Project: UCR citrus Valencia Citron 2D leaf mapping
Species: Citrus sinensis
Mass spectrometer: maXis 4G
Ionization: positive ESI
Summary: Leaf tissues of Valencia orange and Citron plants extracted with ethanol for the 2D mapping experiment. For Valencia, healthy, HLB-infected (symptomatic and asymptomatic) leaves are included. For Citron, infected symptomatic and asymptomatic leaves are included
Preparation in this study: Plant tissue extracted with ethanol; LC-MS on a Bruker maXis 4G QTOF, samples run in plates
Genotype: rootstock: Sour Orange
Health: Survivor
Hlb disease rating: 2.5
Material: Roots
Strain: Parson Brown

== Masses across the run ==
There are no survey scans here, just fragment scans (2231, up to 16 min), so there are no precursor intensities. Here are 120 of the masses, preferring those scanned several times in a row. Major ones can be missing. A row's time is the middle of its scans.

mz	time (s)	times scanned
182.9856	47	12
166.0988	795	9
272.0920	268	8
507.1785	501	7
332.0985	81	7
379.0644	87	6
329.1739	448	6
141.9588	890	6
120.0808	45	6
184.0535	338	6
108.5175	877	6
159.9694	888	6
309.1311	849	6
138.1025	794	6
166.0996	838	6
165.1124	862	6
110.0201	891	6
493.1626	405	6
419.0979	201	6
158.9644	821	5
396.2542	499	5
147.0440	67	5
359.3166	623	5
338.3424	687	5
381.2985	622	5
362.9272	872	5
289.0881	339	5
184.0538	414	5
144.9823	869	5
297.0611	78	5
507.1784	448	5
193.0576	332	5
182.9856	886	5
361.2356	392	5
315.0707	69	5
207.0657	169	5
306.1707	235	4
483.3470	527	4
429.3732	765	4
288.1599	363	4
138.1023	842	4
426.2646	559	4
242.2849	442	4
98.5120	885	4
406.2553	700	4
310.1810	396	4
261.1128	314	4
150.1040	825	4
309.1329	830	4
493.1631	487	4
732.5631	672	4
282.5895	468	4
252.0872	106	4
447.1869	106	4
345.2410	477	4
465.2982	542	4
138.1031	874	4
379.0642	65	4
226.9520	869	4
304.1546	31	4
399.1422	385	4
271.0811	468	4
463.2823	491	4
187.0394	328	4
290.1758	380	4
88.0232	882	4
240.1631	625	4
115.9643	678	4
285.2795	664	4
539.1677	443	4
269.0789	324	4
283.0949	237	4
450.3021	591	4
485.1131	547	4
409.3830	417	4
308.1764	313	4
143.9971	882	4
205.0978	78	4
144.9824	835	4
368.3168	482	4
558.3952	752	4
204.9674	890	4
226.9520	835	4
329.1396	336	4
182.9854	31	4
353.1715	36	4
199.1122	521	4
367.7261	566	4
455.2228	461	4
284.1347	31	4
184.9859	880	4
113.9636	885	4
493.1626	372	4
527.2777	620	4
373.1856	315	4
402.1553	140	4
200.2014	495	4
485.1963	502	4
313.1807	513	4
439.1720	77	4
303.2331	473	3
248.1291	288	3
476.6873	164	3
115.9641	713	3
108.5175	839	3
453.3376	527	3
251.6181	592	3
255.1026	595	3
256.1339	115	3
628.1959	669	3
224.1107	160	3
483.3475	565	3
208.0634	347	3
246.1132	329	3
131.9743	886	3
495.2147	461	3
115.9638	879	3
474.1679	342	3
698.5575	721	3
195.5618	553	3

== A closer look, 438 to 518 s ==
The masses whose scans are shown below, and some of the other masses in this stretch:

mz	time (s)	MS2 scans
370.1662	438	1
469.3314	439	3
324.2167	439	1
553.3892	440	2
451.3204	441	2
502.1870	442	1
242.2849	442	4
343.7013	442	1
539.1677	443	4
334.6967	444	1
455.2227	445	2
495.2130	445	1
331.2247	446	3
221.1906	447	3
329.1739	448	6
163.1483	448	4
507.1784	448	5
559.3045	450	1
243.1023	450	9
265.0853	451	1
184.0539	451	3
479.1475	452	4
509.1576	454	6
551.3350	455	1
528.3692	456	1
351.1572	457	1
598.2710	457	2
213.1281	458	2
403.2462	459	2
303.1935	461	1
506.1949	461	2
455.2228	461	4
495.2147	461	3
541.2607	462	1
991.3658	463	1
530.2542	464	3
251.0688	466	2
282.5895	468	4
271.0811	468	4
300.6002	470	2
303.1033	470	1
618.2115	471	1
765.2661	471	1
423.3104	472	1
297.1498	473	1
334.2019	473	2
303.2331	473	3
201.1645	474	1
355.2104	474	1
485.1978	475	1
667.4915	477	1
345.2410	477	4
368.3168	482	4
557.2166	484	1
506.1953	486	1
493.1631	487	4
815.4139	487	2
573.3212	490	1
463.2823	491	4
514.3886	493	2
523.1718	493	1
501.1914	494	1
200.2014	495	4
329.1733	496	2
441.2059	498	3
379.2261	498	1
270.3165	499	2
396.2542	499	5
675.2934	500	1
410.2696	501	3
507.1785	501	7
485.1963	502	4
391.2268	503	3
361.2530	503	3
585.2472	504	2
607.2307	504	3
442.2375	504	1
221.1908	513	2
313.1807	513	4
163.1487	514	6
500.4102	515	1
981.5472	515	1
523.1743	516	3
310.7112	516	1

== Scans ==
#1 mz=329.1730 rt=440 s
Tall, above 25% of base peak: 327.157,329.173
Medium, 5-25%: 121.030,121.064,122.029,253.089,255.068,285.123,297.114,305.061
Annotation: Tentative composition C18H26NaO4+. This scan alone may not settle the call.

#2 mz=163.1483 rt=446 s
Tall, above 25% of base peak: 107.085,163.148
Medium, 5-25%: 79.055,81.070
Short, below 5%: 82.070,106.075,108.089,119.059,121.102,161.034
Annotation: Mass differences fit C3H6 to 121.102, C4H8 to 107.085. The ion is C12H19+. This scan alone may not settle the call.

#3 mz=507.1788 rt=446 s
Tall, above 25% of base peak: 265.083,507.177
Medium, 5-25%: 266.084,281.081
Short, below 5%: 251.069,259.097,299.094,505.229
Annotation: Tentative composition C30H28NaO6+.

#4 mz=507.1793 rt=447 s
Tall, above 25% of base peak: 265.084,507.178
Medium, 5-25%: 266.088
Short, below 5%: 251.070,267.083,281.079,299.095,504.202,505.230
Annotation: Tentative composition C30H28NaO6+. This scan alone may not settle the call.

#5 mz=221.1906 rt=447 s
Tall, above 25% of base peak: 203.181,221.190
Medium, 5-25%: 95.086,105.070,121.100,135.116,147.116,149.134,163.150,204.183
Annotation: Mass differences fit H2O to 203.181. The ion is C15H25O+.

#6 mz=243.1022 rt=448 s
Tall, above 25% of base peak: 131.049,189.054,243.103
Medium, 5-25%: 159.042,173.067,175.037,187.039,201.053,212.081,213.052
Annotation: Mass differences fit C4H8 to 187.039. The ion is C15H15O3+. This scan alone may not settle the call.

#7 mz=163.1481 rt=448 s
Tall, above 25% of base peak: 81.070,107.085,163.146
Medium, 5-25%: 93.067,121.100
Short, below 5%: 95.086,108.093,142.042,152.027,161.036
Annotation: Mass differences fit C4H8 to 107.085, C5H8 to 95.086. Tentative formulas, best first: C12H19+, score 0.85. If C12H19+: fragments: 107.085 C8H11+, 95.086 C7H11+, 81.070 C6H9+. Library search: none.

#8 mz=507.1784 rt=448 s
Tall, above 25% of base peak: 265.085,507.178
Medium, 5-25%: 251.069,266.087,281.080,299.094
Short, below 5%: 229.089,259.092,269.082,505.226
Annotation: Tentative composition C30H28NaO6+. This scan alone may not settle the call.

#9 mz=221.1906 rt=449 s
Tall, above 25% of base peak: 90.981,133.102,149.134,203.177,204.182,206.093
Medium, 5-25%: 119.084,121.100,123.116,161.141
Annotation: Fragments with one fitting formula: 149.134 C11H17+, 133.102 C10H13+. No confident formula. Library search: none.

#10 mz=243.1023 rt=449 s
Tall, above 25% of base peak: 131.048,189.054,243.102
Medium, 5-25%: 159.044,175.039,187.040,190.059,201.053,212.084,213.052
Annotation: Mass differences fit C4H8 to 187.040. The ion is C15H15O3+. This scan alone may not settle the call.

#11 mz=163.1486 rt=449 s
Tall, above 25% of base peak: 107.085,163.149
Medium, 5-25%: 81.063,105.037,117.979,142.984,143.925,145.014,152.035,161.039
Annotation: Mass differences fit C4H8 to 107.085. The ion is C12H19+. This scan alone may not settle the call.

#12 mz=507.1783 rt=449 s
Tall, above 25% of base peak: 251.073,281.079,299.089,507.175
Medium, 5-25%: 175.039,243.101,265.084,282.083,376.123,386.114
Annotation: Ion C30H28NaO6+, likely [M+Na]+ of C30H28O6; structure open. This scan alone may not settle the call.
Structure candidates for C30H28O6 [M+Na]+, most likely first:
  COc1ccc2ccc(=O)oc2c1C=CC1(C)CCC(C)=CC1c1c(OC)ccc2ccc(=O)oc12, p=0.14
  COc1ccc2ccc(=O)oc2c1C=CC1(C)CC(C)C=CC1c1c(OC)ccc2ccc(=O)oc12, p=0.09
  something else, p=0.77

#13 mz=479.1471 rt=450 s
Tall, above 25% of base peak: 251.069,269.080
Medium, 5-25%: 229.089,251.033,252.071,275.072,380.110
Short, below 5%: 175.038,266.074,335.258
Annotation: The ion is C28H24NaO6+. This scan alone may not settle the call.

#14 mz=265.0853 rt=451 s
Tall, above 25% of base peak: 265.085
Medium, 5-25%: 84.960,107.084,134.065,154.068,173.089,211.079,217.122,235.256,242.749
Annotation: Tentative composition C15H14NaO3+. This ion alone may not settle the call.

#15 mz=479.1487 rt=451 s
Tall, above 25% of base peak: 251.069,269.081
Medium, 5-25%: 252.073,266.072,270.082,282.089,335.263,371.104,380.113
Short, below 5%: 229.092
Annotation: The ion is C28H24NaO6+. This scan alone may not settle the call.

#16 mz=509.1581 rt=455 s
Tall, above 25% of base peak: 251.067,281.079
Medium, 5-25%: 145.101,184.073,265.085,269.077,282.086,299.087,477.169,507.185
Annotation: Reads as metal adduct ion.

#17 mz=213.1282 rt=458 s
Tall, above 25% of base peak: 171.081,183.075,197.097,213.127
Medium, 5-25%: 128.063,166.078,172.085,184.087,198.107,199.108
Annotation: Mass differences fit C3H6 to 171.081. Peaks explained: 197.097 C14H13O+, 171.081 C12H11O+. Tentative composition C15H17O+.

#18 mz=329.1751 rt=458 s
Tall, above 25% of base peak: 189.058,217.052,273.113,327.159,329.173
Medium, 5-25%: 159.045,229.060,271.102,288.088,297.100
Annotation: Mass differences fit C4H8 to 273.113. Peaks explained: 273.113 C16H17O4+, 217.052 C12H9O4+, 159.045 C10H7O2+. Ion C20H25O4+, likely [M+H]+ of C20H24O4; structure open.
Structure candidates for C20H24O4 [M+H]+, most likely first:
  CC(C)=CCc1c(O)c(CC=C(C)C)c2oc(C)cc(=O)c2c1O, p=0.14
  COc1c(CC=C(C)C)c(CC=C(C)C)c2ccc(=O)oc2c1O, p=0.05
  something else, p=0.81

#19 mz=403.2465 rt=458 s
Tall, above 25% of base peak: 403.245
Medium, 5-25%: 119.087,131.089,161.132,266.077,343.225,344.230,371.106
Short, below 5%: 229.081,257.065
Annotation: Mass differences fit C2H4O2 to 343.225. Tentative composition C22H36NaO5+. This scan alone may not settle the call.

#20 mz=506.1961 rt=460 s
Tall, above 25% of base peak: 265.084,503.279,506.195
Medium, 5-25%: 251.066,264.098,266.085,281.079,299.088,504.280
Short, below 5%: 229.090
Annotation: Tentative composition C30H29NNaO5+. This ion alone may not settle the call.

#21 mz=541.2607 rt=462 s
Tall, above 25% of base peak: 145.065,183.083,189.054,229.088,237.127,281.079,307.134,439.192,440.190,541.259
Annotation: No confident formula. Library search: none.

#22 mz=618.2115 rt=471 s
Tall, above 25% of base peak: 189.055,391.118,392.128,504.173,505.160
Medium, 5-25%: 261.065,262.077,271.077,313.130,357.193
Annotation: No confident formula. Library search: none.

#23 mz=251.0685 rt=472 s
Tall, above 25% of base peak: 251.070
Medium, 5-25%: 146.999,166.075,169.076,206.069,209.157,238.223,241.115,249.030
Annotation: The ion is C14H12NaO3+. This ion alone may not settle the call.

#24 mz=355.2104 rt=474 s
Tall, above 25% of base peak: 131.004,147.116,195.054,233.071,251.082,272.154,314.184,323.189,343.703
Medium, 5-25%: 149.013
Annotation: No confident formula. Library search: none.

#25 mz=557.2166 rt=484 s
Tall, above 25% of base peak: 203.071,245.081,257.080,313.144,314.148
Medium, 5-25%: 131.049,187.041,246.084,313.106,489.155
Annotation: Fragments: 313.144 C19H21O4+, 257.080 C15H13O4+, 245.081 C14H13O4+. Ion C33H33O8+, likely [M+H]+ of C33H32O8; structure open.
Structure candidates for C33H32O8 [M+H]+, most likely first:
  C=CC(C)(C)c1c2c(c(OC3c4c(ccc5ccc(=O)oc45)OC(C)(C)C3O)c3ccc(=O)oc13)C=CC(C)(C)O2, p=0.18
  something else, p=0.82

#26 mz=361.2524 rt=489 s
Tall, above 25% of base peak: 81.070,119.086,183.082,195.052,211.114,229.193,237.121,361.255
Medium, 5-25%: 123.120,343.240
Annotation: No confident formula. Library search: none.

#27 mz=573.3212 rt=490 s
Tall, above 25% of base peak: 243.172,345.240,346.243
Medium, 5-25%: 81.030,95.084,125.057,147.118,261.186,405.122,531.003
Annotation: Assigned ions: 345.240 C20H34NaO3+, 243.172 C15H24NaO+, 125.057 C5H10NaO2+. Tentative composition C34H46NaO6+.

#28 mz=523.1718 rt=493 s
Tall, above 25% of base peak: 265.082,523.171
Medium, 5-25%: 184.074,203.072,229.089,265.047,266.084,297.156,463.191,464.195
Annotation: No confident formula. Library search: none.

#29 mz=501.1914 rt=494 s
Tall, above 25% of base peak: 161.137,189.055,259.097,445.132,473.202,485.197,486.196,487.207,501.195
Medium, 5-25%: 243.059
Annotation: Mass differences fit C4H8 to 445.132. No confident formula. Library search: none.

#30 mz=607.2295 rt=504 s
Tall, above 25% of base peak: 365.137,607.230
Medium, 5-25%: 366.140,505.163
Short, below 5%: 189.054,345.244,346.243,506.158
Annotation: Tentative composition C35H36NaO8+.

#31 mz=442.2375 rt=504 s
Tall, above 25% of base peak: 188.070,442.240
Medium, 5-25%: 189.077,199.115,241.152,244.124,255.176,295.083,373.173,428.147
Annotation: Tentative formulas, best first: C21H36N3O5S+, score 0.08. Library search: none.

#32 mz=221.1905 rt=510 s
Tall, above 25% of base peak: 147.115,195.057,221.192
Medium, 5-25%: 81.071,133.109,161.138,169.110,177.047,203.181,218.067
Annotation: Mass differences fit H2O to 203.181. Fragments: 203.181 C15H23+, 81.071 C6H9+. Tentative composition C15H25O+.

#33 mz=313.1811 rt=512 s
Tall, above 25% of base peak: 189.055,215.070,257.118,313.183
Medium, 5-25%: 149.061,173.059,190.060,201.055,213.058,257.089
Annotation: Fragment formulas: 257.118 C16H17O3+, 189.055 C11H9O3+. Ion C20H25O3+, likely [M+H]+ of C20H24O3; structure open.

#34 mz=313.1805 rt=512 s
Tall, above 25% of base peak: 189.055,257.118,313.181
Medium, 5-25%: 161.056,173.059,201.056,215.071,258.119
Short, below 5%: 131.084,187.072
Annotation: Assigned product ions: 257.118 C16H17O3+, 215.071 C13H11O3+, 201.056 C12H9O3+, 189.055 C11H9O3+, 173.059 C11H9O2+. Ion C20H25O3+, likely [M+H]+ of C20H24O3; structure open.

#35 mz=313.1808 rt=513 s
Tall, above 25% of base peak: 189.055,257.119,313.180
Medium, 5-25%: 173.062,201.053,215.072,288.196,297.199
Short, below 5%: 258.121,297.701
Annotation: Peaks explained: 257.119 C16H17O3+, 215.072 C13H11O3+, 189.055 C11H9O3+. Ion C20H25O3+, likely [M+H]+ of C20H24O3; structure open.

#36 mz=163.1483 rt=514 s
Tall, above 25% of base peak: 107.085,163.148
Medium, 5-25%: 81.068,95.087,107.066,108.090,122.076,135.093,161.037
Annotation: Mass differences fit C4H8 to 107.085, C5H8 to 95.087. Peaks explained: 107.085 C8H11+, 95.087 C7H11+. The ion is C12H19+.

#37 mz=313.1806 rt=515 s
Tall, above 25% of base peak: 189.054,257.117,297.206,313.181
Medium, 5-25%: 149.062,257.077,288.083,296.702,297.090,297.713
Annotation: Mass differences fit C4H8 to 257.117. Fragment formulas: 257.117 C16H17O3+, 189.054 C11H9O3+. Tentative composition C20H25O3+.

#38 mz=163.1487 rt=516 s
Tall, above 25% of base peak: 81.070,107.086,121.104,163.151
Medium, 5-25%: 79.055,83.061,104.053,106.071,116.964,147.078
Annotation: Mass differences fit C4H8 to 107.086. Fragments with one fitting formula: 81.070 C6H9+, 79.055 C6H7+. No confident formula. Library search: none.

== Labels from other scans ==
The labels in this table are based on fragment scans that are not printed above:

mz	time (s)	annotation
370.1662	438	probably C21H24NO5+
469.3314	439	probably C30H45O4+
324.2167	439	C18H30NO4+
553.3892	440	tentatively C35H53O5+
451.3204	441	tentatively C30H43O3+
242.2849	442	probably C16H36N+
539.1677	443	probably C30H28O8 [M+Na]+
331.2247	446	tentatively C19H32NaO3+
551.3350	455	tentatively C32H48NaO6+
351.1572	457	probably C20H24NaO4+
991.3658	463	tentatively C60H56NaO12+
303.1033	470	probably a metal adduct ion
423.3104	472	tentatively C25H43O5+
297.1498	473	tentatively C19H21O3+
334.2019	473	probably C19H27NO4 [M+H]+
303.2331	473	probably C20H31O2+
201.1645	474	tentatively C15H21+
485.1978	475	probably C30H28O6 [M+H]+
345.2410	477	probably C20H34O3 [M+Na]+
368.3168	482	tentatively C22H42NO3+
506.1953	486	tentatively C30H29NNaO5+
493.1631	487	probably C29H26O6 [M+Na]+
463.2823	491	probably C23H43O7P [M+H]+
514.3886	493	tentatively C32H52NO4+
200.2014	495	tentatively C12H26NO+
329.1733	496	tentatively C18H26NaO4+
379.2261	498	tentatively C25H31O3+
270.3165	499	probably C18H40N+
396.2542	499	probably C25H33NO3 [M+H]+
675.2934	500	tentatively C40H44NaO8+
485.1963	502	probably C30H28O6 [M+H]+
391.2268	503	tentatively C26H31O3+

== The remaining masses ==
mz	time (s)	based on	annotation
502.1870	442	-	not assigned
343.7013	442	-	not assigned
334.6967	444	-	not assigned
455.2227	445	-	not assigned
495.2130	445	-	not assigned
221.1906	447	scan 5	probably C15H25O+
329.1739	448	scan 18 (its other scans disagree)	probably C20H24O4 [M+H]+
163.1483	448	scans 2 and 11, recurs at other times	probably C12H19+ (perhaps background, or a peak's tail)
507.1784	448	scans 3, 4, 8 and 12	probably C30H28O6 [M+Na]+
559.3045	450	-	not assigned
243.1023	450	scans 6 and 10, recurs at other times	probably C15H15O3+ (perhaps background, or a peak's tail)
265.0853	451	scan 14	tentatively C15H14NaO3+
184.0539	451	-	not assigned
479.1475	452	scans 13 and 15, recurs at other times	probably C28H24NaO6+ (perhaps background, or a peak's tail)
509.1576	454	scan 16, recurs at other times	probably a metal adduct ion (perhaps background, or a peak's tail)
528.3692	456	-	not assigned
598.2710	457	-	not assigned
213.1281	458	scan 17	tentatively C15H17O+
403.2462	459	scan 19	tentatively C22H36NaO5+
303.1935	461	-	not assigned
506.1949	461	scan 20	tentatively C30H29NNaO5+
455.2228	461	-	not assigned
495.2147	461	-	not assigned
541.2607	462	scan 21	not assigned
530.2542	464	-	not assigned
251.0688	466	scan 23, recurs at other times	probably C14H12NaO3+ (perhaps background, or a peak's tail)
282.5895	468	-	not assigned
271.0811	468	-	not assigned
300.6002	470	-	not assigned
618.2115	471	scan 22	not assigned
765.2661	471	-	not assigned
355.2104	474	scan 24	not assigned
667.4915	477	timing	probably [2M+Na]+ of the molecule that gives 345.2410 (C20H34O3)
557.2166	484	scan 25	probably C33H32O8 [M+H]+
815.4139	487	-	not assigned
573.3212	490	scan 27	tentatively C34H46NaO6+
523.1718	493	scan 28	not assigned
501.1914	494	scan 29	not assigned
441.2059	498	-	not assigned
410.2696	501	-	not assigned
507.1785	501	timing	probably [M+Na]+ of the molecule that gives 485.1963 (C30H28O6)
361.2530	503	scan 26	not assigned
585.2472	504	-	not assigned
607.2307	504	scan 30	tentatively C35H36NaO8+
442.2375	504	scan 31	not assigned
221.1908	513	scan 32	tentatively C15H25O+
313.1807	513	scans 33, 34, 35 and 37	probably C20H24O3 [M+H]+
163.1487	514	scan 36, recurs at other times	probably C12H19+ (perhaps background, or a peak's tail)
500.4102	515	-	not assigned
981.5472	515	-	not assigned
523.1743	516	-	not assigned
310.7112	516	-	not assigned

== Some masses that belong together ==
- At 477 s, 2 masses probably come from one molecule, C20H34O3: 345.2410 [M+Na]+ and 667.4915 [2M+Na]+.
- At 502 s, 2 masses probably come from one molecule, C30H28O6: 485.1963 [M+H]+ and 507.1785 [M+Na]+.